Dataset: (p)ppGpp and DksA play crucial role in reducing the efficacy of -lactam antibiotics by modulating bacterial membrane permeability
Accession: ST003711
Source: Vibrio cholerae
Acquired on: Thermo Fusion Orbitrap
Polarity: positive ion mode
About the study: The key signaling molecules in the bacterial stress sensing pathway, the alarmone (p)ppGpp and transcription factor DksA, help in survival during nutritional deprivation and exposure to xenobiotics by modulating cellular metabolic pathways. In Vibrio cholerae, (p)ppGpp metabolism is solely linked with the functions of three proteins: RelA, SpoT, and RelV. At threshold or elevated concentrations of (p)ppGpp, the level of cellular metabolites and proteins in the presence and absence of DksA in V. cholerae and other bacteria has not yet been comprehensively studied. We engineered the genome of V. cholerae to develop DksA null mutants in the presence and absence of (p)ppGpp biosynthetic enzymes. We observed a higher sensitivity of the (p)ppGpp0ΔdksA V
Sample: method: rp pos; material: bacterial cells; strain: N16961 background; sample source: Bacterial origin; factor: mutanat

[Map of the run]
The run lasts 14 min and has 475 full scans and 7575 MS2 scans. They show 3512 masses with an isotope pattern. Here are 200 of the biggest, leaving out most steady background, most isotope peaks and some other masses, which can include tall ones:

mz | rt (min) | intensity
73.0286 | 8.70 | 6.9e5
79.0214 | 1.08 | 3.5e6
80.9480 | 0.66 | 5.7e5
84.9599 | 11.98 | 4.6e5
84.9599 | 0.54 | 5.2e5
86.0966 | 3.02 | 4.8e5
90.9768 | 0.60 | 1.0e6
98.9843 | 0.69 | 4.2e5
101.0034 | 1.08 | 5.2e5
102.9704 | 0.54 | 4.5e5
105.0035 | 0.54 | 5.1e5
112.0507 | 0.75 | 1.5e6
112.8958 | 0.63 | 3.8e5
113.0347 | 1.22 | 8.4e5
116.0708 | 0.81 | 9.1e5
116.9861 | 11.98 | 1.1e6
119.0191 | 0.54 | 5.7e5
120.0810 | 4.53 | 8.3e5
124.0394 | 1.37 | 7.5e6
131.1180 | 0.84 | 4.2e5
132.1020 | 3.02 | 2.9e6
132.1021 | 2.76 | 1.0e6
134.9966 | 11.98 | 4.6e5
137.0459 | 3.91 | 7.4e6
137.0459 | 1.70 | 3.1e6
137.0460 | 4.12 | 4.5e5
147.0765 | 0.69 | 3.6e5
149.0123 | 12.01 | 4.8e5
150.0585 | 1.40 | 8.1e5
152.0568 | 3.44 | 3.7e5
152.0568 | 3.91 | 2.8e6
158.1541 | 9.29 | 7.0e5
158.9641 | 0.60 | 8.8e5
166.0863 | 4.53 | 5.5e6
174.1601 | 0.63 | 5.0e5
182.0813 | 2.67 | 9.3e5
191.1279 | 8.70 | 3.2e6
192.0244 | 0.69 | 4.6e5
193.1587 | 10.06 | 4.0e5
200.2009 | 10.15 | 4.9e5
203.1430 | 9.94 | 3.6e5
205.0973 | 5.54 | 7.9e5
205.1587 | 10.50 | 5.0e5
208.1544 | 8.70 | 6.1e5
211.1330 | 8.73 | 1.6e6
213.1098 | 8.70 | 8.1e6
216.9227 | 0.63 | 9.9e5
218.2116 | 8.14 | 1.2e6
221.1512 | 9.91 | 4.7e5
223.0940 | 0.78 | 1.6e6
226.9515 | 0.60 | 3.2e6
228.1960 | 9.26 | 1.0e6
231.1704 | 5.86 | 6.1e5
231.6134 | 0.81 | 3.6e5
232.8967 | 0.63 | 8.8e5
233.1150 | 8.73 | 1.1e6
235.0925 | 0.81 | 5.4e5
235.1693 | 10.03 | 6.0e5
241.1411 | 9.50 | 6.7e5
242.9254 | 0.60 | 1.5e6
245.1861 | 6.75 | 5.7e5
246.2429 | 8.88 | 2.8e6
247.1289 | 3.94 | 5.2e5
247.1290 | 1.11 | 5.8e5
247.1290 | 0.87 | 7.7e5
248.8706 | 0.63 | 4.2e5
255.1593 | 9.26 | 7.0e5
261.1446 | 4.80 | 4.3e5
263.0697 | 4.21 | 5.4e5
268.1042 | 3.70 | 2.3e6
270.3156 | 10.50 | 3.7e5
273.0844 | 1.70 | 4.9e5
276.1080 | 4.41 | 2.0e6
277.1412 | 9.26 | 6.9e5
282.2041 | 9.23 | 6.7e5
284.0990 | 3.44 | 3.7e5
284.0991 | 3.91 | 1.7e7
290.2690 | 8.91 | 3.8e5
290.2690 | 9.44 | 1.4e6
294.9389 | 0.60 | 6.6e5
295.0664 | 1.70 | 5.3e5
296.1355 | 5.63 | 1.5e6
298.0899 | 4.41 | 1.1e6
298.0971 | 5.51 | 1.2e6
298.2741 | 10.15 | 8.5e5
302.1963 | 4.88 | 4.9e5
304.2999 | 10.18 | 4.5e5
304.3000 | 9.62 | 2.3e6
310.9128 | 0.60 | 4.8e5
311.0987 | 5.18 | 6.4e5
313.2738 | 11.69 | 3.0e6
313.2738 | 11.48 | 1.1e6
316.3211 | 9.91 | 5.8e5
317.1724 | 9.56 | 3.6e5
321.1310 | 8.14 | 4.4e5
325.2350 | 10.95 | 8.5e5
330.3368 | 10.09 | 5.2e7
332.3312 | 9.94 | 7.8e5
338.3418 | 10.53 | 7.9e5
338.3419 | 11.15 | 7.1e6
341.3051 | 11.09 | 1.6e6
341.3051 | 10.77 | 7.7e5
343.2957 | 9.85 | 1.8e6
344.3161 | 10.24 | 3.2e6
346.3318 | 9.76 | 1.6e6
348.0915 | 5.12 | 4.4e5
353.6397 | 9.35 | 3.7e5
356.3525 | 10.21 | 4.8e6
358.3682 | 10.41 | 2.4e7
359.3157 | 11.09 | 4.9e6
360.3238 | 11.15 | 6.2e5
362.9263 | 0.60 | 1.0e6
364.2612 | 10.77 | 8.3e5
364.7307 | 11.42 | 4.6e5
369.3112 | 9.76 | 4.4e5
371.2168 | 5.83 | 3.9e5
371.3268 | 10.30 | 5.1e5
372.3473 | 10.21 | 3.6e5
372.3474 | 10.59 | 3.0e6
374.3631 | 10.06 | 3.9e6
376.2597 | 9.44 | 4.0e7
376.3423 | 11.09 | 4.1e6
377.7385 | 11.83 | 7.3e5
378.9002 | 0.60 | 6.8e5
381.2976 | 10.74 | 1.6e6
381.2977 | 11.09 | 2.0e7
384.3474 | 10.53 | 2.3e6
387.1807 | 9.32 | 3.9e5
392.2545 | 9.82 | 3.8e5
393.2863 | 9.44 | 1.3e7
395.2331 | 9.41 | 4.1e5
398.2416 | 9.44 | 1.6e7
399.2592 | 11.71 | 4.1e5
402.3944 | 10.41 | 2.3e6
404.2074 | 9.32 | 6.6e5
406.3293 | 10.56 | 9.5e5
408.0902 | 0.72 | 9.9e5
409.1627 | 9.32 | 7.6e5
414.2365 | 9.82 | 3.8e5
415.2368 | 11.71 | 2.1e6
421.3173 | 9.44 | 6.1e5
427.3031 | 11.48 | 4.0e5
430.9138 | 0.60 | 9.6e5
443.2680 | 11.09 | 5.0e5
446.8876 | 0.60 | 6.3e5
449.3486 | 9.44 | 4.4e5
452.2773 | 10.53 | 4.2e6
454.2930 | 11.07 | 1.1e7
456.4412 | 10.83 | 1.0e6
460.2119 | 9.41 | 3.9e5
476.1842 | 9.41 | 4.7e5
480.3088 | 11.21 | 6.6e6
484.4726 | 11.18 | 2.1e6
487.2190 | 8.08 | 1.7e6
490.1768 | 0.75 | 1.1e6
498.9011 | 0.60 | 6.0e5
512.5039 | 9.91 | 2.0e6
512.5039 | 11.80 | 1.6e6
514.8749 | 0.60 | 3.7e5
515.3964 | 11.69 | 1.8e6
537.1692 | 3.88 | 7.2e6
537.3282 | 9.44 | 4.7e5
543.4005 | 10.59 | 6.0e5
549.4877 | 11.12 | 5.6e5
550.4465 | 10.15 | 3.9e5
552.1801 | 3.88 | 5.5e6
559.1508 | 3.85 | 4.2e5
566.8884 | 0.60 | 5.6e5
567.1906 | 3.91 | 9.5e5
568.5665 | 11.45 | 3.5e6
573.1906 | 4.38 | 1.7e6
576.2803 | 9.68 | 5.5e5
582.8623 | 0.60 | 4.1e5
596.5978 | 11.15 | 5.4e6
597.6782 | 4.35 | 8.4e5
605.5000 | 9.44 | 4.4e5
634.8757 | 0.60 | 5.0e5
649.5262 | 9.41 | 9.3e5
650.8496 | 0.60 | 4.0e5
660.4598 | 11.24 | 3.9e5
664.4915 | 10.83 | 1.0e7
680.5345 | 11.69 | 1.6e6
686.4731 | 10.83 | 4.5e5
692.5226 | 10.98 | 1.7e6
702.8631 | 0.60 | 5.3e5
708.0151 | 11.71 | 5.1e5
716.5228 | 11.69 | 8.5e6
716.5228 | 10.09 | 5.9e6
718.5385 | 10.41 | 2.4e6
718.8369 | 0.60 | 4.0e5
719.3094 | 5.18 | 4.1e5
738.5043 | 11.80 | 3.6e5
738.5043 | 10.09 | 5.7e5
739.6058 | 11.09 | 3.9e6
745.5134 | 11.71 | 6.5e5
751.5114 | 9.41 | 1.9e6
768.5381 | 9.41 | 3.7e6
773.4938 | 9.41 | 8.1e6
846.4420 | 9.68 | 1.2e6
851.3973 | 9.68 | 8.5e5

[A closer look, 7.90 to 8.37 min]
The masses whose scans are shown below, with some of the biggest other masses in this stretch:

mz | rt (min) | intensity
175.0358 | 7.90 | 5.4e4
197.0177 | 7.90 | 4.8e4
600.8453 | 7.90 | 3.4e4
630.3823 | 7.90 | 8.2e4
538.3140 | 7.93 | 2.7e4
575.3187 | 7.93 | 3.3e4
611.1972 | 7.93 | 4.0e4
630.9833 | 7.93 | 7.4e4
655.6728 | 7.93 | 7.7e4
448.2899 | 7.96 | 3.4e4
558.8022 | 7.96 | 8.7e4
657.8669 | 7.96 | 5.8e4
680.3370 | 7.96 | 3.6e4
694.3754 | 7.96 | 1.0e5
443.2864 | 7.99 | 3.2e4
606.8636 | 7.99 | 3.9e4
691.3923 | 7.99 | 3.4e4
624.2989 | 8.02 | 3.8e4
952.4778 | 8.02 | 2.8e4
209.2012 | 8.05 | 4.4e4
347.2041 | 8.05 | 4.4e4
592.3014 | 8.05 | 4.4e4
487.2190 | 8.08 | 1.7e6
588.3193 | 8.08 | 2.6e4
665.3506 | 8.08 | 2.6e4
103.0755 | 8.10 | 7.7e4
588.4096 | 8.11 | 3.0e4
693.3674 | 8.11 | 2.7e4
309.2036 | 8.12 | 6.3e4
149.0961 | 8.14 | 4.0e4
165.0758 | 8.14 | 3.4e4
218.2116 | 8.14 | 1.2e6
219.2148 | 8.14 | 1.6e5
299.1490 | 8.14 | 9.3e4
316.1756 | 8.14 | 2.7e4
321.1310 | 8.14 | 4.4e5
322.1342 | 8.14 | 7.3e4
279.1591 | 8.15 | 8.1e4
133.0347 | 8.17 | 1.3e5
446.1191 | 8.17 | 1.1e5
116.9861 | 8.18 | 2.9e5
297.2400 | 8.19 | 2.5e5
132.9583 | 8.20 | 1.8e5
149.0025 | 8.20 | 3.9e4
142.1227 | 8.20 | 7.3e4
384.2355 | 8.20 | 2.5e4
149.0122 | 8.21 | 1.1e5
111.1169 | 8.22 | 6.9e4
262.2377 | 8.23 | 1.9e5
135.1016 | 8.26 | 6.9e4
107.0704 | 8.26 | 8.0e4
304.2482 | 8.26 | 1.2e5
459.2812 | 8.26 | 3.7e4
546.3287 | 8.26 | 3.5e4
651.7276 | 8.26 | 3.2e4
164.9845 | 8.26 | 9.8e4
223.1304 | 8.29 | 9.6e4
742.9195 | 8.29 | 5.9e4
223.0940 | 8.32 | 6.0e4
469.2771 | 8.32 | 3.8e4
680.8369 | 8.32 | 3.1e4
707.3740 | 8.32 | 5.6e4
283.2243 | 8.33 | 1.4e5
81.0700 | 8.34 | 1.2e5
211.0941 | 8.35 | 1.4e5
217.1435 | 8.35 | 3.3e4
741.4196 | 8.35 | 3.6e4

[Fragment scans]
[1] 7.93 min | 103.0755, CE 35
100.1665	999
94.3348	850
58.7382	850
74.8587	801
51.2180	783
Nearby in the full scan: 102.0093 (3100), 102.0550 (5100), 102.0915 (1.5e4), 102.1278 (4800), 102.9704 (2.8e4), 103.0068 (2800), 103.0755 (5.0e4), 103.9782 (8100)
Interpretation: Best ion formula, uncertain: C5H11O2+. A better scan would help confirm this. Much of the strong signal is not assigned to this ion.

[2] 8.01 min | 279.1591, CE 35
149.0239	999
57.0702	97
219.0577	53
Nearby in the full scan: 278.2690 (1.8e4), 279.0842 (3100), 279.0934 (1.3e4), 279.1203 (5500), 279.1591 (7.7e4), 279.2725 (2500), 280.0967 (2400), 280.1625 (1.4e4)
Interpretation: Fragments: 149.0239 C8H5O3+, 57.0702 C4H9+. Likely Dibutyl phthalate, CCCCOC(=O)c1ccccc1C(=O)OCCCC or a close isomer (C16H22O4, [M+H]+). Class: Benzene and substituted derivatives.

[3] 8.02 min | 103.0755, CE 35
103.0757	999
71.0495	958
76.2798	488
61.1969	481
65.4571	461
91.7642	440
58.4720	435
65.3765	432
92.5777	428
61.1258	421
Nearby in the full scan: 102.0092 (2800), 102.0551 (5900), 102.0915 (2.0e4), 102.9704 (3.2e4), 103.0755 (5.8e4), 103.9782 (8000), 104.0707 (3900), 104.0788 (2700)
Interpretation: The ion is C5H11O2+. A better scan would help confirm this. Much of the strong signal is not assigned to this ion.

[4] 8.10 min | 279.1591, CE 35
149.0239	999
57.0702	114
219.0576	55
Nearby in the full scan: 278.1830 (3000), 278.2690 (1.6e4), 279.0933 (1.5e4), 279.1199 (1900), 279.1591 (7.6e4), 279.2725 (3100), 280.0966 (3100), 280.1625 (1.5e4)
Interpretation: Peaks explained: 149.0239 C8H5O3+, 57.0702 C4H9+. Likely Dibutyl phthalate, CCCCOC(=O)c1ccccc1C(=O)OCCCC or a close isomer (C16H22O4, [M+H]+). Class: Benzene and substituted derivatives.

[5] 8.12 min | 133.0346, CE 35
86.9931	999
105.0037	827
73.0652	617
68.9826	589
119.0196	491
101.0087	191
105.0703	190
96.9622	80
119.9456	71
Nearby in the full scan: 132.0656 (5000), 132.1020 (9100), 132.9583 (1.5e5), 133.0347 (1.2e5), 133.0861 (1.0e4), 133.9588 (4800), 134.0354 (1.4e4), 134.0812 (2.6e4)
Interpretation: Likely magnesium adduct ion: MgC3H9O4+. The spectrum may be mixed.

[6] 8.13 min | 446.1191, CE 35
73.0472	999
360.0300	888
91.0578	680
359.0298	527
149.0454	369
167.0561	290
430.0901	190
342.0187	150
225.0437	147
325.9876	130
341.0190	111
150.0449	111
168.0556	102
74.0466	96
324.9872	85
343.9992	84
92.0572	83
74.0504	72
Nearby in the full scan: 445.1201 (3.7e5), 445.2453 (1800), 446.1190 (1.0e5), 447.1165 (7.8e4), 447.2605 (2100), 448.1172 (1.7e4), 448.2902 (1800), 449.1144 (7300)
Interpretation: Reads as siloxane background ion.

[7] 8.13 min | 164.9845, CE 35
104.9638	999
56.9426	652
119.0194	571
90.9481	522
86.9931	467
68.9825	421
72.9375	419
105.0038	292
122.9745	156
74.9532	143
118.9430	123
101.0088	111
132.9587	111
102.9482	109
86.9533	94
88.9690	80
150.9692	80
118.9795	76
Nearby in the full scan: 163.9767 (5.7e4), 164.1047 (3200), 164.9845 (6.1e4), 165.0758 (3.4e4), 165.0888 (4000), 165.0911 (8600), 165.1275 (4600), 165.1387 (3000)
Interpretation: Reads as inorganic or metal-containing ion.

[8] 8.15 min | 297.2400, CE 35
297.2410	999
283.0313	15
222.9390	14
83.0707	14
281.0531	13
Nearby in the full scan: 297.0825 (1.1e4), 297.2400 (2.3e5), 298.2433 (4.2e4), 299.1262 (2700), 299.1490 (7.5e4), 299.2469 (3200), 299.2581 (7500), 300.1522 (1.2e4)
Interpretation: Reads as siloxane background ion. A better scan would help confirm this.

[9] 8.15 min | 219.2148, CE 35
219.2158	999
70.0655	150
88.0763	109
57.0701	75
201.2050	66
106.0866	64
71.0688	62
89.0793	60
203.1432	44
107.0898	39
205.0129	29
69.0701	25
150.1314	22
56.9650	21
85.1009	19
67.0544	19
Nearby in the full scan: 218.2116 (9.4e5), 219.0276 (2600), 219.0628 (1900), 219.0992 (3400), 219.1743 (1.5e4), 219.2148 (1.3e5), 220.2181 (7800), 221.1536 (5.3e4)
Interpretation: Tentatively 2-[2-hydroxyethyl(octyl)amino]ethanol, CCCCCCCCN(CCO)CCO (C12H27NO2, [M+H]+). The selected precursor is its M+1 isotope peak.

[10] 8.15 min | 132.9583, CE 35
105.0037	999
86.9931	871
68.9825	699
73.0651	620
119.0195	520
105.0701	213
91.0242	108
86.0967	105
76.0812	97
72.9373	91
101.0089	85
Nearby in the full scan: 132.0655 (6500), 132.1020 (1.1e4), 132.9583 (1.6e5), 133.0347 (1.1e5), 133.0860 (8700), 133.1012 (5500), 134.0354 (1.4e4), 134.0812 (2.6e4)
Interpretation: No annotation.

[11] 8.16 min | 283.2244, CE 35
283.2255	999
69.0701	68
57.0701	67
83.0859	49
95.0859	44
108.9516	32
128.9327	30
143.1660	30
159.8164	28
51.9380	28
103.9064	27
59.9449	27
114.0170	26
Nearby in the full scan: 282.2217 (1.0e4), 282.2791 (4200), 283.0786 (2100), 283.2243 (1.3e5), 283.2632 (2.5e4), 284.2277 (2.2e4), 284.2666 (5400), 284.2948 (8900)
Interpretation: The ion is C15H32NaO3+. This ion alone may not settle the call.

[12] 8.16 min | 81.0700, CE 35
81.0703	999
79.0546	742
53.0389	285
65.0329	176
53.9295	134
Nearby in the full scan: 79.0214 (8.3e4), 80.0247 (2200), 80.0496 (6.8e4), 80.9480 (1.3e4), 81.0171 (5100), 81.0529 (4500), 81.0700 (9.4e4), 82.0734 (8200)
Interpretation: The ion is C6H9+. May be an in-source fragment.

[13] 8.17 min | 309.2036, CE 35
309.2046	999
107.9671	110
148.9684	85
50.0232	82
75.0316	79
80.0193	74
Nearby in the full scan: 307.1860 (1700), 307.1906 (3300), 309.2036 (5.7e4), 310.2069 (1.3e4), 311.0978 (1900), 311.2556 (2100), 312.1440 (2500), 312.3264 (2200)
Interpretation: The ion is C16H30NaO4+. This ion alone may not settle the call.

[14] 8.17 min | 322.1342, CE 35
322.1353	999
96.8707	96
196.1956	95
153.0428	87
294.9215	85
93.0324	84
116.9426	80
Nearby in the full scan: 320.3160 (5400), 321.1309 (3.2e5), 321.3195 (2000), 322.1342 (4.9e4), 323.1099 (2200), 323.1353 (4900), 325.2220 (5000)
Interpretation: Best ion formula, uncertain: C15H22NaO6+. The selected precursor is its M+1 isotope peak.

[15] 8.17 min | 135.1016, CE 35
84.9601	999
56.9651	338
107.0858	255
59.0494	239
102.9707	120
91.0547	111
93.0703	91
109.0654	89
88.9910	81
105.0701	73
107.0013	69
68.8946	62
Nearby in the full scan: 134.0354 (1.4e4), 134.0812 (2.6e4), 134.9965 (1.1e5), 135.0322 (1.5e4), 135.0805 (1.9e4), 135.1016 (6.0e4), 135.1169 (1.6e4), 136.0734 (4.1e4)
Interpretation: Best ion formula, uncertain: C6H15O3+. Much of the strong signal is not assigned to this ion. The spectrum may be mixed.

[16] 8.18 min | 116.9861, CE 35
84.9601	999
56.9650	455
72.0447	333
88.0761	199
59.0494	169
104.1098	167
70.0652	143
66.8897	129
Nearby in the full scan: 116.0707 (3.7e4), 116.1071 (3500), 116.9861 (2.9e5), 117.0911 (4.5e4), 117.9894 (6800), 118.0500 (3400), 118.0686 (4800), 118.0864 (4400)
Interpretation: Reads as inorganic or metal-containing ion. A better scan would help confirm this.

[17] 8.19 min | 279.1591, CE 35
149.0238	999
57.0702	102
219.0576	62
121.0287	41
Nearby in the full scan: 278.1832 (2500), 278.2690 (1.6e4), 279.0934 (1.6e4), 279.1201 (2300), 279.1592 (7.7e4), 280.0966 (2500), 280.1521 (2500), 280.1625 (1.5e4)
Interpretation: Likely Dibutyl phthalate, CCCCOC(=O)c1ccccc1C(=O)OCCCC or a close isomer (C16H22O4, [M+H]+). Class: Benzene and substituted derivatives.

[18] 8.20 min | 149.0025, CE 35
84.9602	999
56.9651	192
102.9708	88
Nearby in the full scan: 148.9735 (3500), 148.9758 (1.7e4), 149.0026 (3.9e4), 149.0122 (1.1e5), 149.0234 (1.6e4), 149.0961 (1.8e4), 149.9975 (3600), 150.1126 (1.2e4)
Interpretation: Reads as inorganic or metal-containing ion. The spectrum may be mixed.

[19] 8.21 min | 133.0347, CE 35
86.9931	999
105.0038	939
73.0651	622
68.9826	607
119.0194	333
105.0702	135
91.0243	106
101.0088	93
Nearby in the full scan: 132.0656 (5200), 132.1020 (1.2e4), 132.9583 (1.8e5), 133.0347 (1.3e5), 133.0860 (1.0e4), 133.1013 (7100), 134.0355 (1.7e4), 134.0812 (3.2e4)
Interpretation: Likely magnesium adduct ion: MgC3H9O4+. The spectrum may be mixed.

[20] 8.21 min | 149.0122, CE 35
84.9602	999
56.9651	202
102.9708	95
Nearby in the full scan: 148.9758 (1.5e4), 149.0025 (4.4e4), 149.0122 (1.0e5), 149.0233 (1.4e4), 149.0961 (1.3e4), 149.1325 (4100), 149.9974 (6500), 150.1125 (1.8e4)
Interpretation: Likely calcium adduct ion: CaC3H9O4+.

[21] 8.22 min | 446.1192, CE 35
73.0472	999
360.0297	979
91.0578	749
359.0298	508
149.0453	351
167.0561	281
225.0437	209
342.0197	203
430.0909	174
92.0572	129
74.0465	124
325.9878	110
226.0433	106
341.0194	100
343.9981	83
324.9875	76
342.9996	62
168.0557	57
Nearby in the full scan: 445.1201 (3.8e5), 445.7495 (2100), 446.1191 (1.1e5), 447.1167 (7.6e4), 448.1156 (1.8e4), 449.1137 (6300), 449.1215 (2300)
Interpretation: Reads as siloxane background ion.

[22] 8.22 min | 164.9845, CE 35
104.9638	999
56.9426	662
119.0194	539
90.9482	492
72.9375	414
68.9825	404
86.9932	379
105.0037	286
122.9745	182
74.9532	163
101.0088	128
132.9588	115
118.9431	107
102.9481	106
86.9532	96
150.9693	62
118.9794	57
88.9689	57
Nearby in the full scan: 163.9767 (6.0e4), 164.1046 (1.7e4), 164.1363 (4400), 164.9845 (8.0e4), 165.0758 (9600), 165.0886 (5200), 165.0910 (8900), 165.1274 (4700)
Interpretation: Reads as inorganic or metal-containing ion.

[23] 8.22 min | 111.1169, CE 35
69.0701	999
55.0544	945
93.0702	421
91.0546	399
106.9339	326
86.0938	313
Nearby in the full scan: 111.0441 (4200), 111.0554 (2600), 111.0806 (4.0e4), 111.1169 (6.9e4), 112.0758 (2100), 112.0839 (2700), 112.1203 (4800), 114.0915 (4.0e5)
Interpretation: The ion is C8H15+. A better scan would help confirm this.

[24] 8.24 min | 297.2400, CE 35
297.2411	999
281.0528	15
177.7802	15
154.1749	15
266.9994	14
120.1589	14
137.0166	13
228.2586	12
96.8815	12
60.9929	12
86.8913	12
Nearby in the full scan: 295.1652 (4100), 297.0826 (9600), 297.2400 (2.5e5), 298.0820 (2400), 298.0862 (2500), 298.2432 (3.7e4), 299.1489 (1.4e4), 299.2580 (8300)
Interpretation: Reads as siloxane background ion. A better scan would help confirm this.

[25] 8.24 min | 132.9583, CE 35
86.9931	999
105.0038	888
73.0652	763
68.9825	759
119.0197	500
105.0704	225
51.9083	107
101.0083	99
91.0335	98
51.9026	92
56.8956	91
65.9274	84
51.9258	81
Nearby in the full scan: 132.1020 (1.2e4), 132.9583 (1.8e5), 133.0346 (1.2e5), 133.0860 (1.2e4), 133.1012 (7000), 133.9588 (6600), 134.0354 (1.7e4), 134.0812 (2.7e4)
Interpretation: No annotation.

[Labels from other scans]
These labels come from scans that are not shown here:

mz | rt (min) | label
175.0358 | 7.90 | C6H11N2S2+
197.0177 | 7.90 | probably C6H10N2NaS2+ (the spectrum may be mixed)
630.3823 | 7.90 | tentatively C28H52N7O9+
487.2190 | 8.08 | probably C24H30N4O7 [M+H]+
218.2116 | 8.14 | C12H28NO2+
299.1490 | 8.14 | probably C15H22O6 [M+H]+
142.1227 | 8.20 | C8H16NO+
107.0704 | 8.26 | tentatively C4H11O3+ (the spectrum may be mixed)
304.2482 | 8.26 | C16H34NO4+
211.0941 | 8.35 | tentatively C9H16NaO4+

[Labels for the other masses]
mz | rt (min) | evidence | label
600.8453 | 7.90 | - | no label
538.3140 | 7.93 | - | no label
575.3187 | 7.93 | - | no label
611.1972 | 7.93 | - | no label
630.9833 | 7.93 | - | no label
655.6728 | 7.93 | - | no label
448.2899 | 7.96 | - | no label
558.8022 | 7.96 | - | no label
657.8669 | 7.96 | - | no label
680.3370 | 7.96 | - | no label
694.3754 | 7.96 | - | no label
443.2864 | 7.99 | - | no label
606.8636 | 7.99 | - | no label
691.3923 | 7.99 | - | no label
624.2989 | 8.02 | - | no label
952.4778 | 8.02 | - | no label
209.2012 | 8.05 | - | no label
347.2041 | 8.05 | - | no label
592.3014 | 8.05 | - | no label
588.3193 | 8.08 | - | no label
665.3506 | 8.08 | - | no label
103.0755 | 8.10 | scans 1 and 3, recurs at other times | tentatively C5H11O2+ (the spectrum may be mixed) (perhaps background, or a peak's tail)
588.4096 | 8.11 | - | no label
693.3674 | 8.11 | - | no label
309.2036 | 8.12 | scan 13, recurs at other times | probably C16H30NaO4+ (perhaps background, or a peak's tail)
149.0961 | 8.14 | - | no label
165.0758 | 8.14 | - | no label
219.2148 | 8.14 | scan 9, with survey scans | probably an isotope peak of 218.2116
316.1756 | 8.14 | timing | probably [M+NH4]+ of the molecule that gives 299.1490 (C15H22O6)
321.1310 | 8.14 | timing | probably [M+Na]+ of the molecule that gives 299.1490 (C15H22O6)
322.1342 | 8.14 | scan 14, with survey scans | probably an isotope peak of 321.1310
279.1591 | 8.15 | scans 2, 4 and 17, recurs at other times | likely Dibutyl phthalate or an isomer, C16H22O4 [M+H]+, usually a lab contaminant (perhaps background, or a peak's tail)
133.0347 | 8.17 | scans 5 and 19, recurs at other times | probably a magnesium adduct ion (perhaps background, or a peak's tail)
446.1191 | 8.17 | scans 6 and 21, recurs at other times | probably a siloxane background ion (perhaps background, or a peak's tail)
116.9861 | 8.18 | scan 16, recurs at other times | probably an inorganic or metal-containing ion (perhaps background, or a peak's tail)
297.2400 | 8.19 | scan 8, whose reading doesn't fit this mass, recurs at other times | no label (perhaps background, or a peak's tail)
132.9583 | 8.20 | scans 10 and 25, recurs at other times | no label (perhaps background, or a peak's tail)
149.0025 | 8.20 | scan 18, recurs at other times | probably an inorganic or metal-containing ion (perhaps background, or a peak's tail)
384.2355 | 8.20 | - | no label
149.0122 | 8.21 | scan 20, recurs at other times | probably a calcium adduct ion (perhaps background, or a peak's tail)
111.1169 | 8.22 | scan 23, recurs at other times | probably C8H15+ (perhaps background, or a peak's tail)
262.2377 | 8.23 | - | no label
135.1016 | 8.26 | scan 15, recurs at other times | tentatively C6H15O3+ (the spectrum may be mixed) (perhaps background, or a peak's tail)
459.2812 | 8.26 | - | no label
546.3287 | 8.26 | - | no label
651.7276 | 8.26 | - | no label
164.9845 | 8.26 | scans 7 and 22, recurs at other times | probably an inorganic or metal-containing ion (perhaps background, or a peak's tail)
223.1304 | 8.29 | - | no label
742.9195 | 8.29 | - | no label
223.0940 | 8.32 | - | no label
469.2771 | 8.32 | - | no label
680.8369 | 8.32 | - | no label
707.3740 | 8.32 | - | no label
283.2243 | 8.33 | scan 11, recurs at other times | probably C15H32NaO3+ (perhaps background, or a peak's tail)
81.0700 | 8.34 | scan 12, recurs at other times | probably C6H9+ (perhaps background, or a peak's tail)
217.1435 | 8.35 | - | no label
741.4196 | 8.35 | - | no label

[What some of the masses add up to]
- At 8.14 min, 3 masses probably come from one molecule, C15H22O6: 299.1490 [M+H]+, 321.1310 [M+Na]+ and 316.1756 [M+NH4]+.